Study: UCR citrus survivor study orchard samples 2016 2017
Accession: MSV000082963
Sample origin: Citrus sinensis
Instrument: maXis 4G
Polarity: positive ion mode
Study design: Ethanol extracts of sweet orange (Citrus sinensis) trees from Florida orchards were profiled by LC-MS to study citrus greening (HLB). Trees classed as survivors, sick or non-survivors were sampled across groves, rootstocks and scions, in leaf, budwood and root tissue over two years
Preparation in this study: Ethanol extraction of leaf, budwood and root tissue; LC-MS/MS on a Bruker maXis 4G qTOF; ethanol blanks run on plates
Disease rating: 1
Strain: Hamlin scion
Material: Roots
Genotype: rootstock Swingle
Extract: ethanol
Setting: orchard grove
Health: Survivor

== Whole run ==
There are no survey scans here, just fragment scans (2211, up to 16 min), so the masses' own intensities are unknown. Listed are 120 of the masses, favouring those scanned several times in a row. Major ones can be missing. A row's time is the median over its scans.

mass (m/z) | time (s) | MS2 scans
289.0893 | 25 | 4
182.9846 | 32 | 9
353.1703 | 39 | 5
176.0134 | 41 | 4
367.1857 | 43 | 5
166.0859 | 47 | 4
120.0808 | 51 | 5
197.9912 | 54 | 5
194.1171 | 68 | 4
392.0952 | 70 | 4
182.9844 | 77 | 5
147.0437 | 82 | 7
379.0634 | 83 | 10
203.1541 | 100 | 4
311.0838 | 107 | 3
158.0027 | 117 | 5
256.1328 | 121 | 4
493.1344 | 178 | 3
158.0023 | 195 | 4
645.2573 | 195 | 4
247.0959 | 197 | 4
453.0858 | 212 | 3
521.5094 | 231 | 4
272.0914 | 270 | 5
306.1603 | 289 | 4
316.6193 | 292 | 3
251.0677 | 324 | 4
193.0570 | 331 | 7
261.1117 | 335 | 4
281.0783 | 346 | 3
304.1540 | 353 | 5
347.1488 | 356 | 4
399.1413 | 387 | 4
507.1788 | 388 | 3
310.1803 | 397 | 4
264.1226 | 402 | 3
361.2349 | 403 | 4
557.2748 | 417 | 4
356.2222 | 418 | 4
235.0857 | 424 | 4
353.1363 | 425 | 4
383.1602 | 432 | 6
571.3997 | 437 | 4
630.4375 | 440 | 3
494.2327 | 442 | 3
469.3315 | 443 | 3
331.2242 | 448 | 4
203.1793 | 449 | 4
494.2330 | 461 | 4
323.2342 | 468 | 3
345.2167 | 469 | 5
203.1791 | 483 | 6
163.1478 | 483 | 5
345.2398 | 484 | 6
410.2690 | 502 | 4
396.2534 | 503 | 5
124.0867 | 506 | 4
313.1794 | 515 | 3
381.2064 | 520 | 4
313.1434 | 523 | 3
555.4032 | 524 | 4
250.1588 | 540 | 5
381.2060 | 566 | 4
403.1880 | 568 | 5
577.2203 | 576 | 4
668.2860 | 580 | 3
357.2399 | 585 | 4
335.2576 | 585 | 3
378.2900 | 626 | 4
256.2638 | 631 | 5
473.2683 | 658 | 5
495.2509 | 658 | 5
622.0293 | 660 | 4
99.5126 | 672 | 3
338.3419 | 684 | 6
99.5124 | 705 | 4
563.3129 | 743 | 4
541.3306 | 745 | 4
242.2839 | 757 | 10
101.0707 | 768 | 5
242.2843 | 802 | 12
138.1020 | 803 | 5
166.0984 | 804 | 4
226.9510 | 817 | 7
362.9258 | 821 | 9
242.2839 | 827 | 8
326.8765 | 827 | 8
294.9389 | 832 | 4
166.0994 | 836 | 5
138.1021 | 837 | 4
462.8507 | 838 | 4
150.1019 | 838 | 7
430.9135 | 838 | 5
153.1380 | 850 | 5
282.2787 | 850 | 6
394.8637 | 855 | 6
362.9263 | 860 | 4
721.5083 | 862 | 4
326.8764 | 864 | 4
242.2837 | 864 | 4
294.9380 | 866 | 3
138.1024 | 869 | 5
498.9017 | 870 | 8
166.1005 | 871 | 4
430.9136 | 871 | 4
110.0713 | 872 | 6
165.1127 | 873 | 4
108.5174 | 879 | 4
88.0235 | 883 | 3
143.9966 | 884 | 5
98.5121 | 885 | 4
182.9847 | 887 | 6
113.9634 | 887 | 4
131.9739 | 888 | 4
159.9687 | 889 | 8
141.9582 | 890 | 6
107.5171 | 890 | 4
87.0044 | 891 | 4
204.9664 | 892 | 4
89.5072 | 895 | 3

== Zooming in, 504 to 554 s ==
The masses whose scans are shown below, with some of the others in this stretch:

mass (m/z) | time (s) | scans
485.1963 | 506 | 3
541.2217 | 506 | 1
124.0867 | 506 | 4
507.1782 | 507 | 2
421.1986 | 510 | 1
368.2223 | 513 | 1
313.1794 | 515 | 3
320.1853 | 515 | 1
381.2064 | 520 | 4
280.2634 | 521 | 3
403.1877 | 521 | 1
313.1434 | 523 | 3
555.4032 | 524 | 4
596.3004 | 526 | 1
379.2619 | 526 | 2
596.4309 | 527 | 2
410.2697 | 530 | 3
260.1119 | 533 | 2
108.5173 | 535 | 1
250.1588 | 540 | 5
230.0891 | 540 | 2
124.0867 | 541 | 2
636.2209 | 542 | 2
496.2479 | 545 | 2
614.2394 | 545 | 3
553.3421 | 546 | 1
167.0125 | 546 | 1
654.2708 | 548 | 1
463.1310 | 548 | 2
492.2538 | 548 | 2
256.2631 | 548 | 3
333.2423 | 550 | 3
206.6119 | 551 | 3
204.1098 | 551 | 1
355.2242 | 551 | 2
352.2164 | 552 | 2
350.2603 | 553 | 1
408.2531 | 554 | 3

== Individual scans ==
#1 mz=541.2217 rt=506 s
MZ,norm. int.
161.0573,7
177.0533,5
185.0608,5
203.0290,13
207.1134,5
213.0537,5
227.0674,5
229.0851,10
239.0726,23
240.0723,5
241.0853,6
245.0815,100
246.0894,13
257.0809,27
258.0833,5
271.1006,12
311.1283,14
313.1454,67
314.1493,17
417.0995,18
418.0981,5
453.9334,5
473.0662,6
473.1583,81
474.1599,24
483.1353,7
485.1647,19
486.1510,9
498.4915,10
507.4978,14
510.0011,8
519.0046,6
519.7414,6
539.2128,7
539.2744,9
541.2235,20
Ion C33H33O7+, likely [M+H]+ of C33H32O7; structure open. Likely class: Coumarins and derivatives.
Peak assignments:
m/z 177.0533 C10H9O3+
m/z 185.0608 C12H9O2+
m/z 213.0537 C13H9O3+
m/z 229.0851 C14H13O3+
m/z 241.0853 C15H13O3+
m/z 245.0815 C14H13O4+
m/z 257.0809 C15H13O4+
m/z 311.1283 C19H19O4+
m/z 313.1454 C19H21O4+
m/z 417.0995 C24H17O7+ (loss of C9H16)
m/z 473.1583 C28H25O7+ (loss of C5H8)
m/z 541.2235 C33H33O7+ precursor

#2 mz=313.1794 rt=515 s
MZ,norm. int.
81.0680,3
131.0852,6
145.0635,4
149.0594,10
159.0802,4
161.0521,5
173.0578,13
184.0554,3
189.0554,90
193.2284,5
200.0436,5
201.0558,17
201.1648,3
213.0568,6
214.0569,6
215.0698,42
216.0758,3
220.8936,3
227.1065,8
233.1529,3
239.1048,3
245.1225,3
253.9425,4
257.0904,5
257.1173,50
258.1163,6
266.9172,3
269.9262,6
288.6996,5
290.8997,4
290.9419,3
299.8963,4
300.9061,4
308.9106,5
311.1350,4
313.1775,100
Ion C20H25O3+, likely [M+H]+ of C20H24O3; structure open.
Peak assignments:
m/z 131.0852 C10H11+ (loss of C10H14O3)
m/z 145.0635 C10H9O+ (loss of C10H16O2)
m/z 149.0594 C9H9O2+ (loss of C11H16O)
m/z 159.0802 C11H11O+ (loss of C9H14O2)
m/z 173.0578 C11H9O2+ (loss of C9H16O)
m/z 189.0554 C11H9O3+ (loss of C9H16)
m/z 201.0558 C12H9O3+ (loss of C8H16)
m/z 215.0698 C13H11O3+ (loss of C7H14)
m/z 227.1065 C15H15O2+ (loss of C5H10O)
m/z 257.1173 C16H17O3+ (loss of C4H8)
m/z 313.1775 C20H25O3+ precursor

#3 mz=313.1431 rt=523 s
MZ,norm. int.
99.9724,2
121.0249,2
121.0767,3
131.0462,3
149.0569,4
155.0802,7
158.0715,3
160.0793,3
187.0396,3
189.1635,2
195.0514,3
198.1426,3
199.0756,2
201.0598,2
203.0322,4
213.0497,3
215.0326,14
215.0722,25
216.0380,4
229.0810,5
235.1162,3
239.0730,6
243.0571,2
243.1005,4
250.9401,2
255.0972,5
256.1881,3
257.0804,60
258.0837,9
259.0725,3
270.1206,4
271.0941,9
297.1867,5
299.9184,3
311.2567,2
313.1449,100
Ion C19H21O4+, likely [M+H]+ of C19H20O4; structure open. Likely class: Coumarins and derivatives.
Peak assignments:
m/z 187.0396 C11H7O3+ (loss of C8H14O)
m/z 203.0322 C11H7O4+ (loss of C8H14)
m/z 215.0326 C12H7O4+ (loss of C7H14)
m/z 243.1005 C15H15O3+ (loss of C4H6O)
m/z 257.0804 C15H13O4+ (loss of C4H8)
m/z 271.0941 C16H15O4+ (loss of C3H6)
m/z 313.1449 C19H21O4+ precursor

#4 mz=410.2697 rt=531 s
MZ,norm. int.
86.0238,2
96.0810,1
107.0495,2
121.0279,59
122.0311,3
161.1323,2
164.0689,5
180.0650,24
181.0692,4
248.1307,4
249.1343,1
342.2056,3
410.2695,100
Tentative composition C26H36NO3+. A better scan would help confirm this.
Peak assignments:
m/z 121.0279 C7H5O2+
m/z 164.0689 C9H10NO2+
m/z 180.0650 C9H10NO3+
m/z 342.2056 C21H28NO3+ (loss of C5H8)
m/z 410.2695 C26H36NO3+ precursor

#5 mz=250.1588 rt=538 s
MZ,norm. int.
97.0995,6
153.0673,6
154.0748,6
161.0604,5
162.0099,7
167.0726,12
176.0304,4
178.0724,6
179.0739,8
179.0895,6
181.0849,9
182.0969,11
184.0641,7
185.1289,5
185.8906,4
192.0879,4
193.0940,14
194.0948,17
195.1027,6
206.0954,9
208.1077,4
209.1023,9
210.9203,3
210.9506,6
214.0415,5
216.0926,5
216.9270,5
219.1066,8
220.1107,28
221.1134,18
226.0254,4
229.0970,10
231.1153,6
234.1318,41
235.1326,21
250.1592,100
Ion C18H20N+, likely [M+H]+ of C18H19N; structure open.

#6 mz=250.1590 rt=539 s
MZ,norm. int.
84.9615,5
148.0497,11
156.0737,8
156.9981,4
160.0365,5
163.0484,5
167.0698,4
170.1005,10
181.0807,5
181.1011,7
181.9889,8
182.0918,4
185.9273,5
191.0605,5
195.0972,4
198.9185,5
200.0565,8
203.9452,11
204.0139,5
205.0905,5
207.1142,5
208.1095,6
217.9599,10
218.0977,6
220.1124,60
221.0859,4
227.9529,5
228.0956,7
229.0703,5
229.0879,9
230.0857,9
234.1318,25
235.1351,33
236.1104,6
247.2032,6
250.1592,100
Ion C18H20N+, likely [M+H]+ of C18H19N; structure open.

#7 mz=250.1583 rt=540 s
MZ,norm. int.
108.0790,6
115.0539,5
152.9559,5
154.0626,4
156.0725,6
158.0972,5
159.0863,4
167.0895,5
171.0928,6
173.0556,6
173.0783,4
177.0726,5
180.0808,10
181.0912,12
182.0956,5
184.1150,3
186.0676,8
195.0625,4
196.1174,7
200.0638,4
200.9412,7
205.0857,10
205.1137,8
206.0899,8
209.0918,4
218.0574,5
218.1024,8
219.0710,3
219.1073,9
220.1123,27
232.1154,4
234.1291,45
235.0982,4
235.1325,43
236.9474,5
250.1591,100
Ion C18H20N+, likely [M+H]+ of C18H19N; structure open.

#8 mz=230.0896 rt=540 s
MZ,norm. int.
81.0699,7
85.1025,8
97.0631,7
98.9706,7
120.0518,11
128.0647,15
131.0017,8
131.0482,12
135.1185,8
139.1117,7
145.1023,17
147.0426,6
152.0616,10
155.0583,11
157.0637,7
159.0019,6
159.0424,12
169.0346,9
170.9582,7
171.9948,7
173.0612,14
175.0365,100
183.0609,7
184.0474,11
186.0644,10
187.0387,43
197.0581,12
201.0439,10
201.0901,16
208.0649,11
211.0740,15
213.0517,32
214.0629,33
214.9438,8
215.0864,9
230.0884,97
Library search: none. No formula scored well. Precursor loses C2H6O to 184.0474, C2H5NO2 to 155.0583. Small ions: 81.0699 C6H9+.

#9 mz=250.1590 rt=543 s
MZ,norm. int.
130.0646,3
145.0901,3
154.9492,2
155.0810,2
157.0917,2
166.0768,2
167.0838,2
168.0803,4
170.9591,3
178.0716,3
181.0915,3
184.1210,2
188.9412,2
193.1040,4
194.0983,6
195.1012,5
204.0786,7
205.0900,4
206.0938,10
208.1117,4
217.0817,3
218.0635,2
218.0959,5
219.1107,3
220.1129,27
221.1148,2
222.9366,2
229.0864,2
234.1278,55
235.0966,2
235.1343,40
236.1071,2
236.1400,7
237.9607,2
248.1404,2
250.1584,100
Ion C18H20N+, likely [M+H]+ of C18H19N; structure open. A better scan would help confirm this.
Peak assignments:
m/z 130.0646 C9H8N+ (loss of C9H12)
m/z 168.0803 C12H10N+ (loss of C6H10)
m/z 208.1117 C15H14N+ (loss of C3H6)
m/z 220.1129 C16H14N+ (loss of C2H6)
m/z 234.1278 C17H16N+ (loss of CH4)
m/z 250.1584 C18H20N+ precursor

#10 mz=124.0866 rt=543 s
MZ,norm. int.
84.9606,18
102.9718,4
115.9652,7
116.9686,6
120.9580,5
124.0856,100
Tentative composition C6H10N3+. A better scan would help confirm this.

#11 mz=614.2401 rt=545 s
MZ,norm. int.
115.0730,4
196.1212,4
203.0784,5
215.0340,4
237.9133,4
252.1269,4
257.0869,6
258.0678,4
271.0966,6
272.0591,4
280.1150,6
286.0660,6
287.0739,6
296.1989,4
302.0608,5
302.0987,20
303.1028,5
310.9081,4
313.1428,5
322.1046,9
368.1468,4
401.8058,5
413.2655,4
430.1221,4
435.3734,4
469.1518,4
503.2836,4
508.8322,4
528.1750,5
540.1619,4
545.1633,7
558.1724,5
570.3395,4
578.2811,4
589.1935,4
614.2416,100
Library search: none. Ranked ion formulas (unconfirmed): C35H36NO9+ 0.10.

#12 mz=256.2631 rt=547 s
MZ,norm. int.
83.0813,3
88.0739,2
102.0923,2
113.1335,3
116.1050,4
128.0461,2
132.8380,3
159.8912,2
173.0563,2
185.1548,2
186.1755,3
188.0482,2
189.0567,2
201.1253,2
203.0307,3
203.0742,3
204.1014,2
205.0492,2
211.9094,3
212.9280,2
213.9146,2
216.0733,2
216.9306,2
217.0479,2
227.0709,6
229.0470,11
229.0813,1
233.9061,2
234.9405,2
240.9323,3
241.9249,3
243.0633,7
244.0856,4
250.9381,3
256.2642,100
Tentative composition C16H34NO+. A better scan would help confirm this.

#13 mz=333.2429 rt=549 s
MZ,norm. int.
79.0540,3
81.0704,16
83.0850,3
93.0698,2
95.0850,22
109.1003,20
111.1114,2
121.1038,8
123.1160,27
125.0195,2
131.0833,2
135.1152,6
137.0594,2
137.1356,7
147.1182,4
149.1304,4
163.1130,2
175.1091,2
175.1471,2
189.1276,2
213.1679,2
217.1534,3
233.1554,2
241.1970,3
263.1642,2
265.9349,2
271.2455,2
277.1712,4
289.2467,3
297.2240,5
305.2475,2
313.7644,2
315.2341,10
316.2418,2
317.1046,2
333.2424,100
The ion is C21H33O3+. A better scan would help confirm this.
Peak assignments:
m/z 79.0540 C6H7+
m/z 81.0704 C6H9+
m/z 83.0850 C6H11+
m/z 93.0698 C7H9+
m/z 95.0850 C7H11+
m/z 109.1003 C8H13+
m/z 123.1160 C9H15+
m/z 135.1152 C10H15+ (loss of C11H18O3)
m/z 137.0594 C8H9O2+ (loss of C13H24O)
m/z 175.1471 C13H19+ (loss of C8H14O3)
m/z 189.1276 C13H17O+ (loss of C8H16O2)
m/z 263.1642 C16H23O3+ (loss of C5H10)
m/z 305.2475 C20H33O2+ (loss of CO)
m/z 333.2424 C21H33O3+ precursor

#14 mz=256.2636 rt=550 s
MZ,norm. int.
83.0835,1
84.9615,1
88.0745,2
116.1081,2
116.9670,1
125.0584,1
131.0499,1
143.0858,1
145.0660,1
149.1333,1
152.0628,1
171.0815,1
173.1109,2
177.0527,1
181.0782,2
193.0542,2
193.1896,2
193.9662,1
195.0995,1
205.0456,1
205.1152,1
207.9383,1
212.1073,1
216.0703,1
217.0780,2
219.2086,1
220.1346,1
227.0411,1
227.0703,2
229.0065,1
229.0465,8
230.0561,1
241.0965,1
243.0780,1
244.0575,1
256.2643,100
Tentative composition C16H34NO+.

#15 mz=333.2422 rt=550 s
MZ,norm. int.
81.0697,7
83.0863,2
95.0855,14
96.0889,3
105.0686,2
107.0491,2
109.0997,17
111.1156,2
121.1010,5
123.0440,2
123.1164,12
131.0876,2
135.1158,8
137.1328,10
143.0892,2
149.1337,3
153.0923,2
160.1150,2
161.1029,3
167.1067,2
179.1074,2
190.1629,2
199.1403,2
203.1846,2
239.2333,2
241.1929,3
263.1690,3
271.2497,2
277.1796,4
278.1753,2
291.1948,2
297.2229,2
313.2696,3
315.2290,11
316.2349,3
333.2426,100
The ion is C21H33O3+.
Peak assignments:
m/z 81.0697 C6H9+
m/z 83.0863 C6H11+
m/z 95.0855 C7H11+
m/z 105.0686 C8H9+
m/z 107.0491 C7H7O+
m/z 109.0997 C8H13+
m/z 111.1156 C8H15+
m/z 121.1010 C9H13+
m/z 123.0440 C7H7O2+
m/z 123.1164 C9H15+
m/z 135.1158 C10H15+ (loss of C11H18O3)
m/z 137.1328 C10H17+ (loss of C11H16O3)
m/z 167.1067 C10H15O2+ (loss of C11H18O)
m/z 179.1074 C11H15O2+ (loss of C10H18O)
m/z 241.1929 C18H25+ (loss of C3H8O3)
m/z 277.1796 C17H25O3+ (loss of C4H8)
m/z 291.1948 C18H27O3+ (loss of C3H6)
m/z 297.2229 C21H29O+ (loss of 2 H2O)
m/z 315.2290 C21H31O2+ (loss of H2O)
m/z 333.2426 C21H33O3+ precursor

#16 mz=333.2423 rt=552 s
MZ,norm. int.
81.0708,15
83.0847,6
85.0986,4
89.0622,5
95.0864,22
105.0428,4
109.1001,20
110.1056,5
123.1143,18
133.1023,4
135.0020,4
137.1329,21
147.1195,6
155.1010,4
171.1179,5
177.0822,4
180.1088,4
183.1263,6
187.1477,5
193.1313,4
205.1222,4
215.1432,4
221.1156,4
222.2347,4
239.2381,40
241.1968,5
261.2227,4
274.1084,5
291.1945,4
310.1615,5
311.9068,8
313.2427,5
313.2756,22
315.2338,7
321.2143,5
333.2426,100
The ion is C21H33O3+.

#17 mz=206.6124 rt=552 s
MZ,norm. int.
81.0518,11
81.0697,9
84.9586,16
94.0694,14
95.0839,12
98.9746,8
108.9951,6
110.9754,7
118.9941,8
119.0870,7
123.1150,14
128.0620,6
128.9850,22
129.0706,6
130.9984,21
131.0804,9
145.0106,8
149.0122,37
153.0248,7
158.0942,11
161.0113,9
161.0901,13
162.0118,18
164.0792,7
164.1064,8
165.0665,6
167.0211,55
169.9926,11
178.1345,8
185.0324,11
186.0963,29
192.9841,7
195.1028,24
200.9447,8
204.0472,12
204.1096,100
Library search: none. No formula scored well.

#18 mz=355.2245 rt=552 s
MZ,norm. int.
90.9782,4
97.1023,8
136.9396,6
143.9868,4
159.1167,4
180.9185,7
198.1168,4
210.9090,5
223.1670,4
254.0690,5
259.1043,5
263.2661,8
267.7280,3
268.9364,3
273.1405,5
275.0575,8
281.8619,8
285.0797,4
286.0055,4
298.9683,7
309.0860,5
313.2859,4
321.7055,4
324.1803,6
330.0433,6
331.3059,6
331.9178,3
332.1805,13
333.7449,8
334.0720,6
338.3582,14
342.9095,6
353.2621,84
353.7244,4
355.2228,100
The ion is C21H32NaO3+. This ion alone may not settle the call. Much of the strong signal is not assigned to this ion.

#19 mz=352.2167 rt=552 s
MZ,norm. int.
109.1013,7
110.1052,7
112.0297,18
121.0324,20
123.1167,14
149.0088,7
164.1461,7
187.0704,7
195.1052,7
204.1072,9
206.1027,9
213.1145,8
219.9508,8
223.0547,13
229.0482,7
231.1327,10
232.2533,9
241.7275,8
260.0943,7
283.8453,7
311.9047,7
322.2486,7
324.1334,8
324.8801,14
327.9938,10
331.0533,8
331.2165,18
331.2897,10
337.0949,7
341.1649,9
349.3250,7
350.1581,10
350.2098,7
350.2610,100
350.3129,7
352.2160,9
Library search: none. No formula scored well. Small ions: 123.1167 C9H15+, 109.1013 C8H13+.

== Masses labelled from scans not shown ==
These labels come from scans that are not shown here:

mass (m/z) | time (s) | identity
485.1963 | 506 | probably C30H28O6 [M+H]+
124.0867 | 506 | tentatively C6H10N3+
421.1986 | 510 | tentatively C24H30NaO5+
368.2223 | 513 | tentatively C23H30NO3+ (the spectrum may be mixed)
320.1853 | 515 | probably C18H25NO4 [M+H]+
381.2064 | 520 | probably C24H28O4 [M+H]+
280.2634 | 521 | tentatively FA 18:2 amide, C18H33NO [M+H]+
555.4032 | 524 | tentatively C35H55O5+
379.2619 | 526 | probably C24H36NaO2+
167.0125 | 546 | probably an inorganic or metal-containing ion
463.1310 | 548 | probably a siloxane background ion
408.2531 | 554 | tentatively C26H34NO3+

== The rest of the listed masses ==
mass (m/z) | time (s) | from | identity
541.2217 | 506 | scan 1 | probably C33H32O7 [M+H]+
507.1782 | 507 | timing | probably [M+Na]+ of the molecule that gives 485.1963 (C30H28O6)
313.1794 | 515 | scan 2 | probably C20H24O3 [M+H]+
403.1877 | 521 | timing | probably [M+Na]+ of the molecule that gives 381.2064 (C24H28O4)
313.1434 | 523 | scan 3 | probably C19H20O4 [M+H]+
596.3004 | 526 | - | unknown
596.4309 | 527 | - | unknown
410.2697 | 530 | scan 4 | tentatively C26H36NO3+
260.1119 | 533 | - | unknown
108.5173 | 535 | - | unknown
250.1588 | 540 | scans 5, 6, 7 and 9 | probably C18H19N [M+H]+
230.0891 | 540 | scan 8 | unknown
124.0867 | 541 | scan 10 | tentatively C6H10N3+
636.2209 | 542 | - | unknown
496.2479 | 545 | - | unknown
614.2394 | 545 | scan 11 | unknown
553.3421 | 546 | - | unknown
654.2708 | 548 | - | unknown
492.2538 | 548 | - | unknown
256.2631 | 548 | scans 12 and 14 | tentatively C16H34NO+
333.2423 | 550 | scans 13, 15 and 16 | probably C21H33O3+
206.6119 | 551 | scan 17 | unknown
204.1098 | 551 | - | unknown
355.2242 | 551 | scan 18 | probably C21H32NaO3+ (the spectrum may be mixed)
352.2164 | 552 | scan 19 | unknown
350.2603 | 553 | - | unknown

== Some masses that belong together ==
- At 506 s, 2 masses probably come from one molecule, C30H28O6: 485.1963 [M+H]+ and 507.1782 [M+Na]+.
- At 520 s, 2 masses probably come from one molecule, C24H28O4: 381.2064 [M+H]+ and 403.1877 [M+Na]+.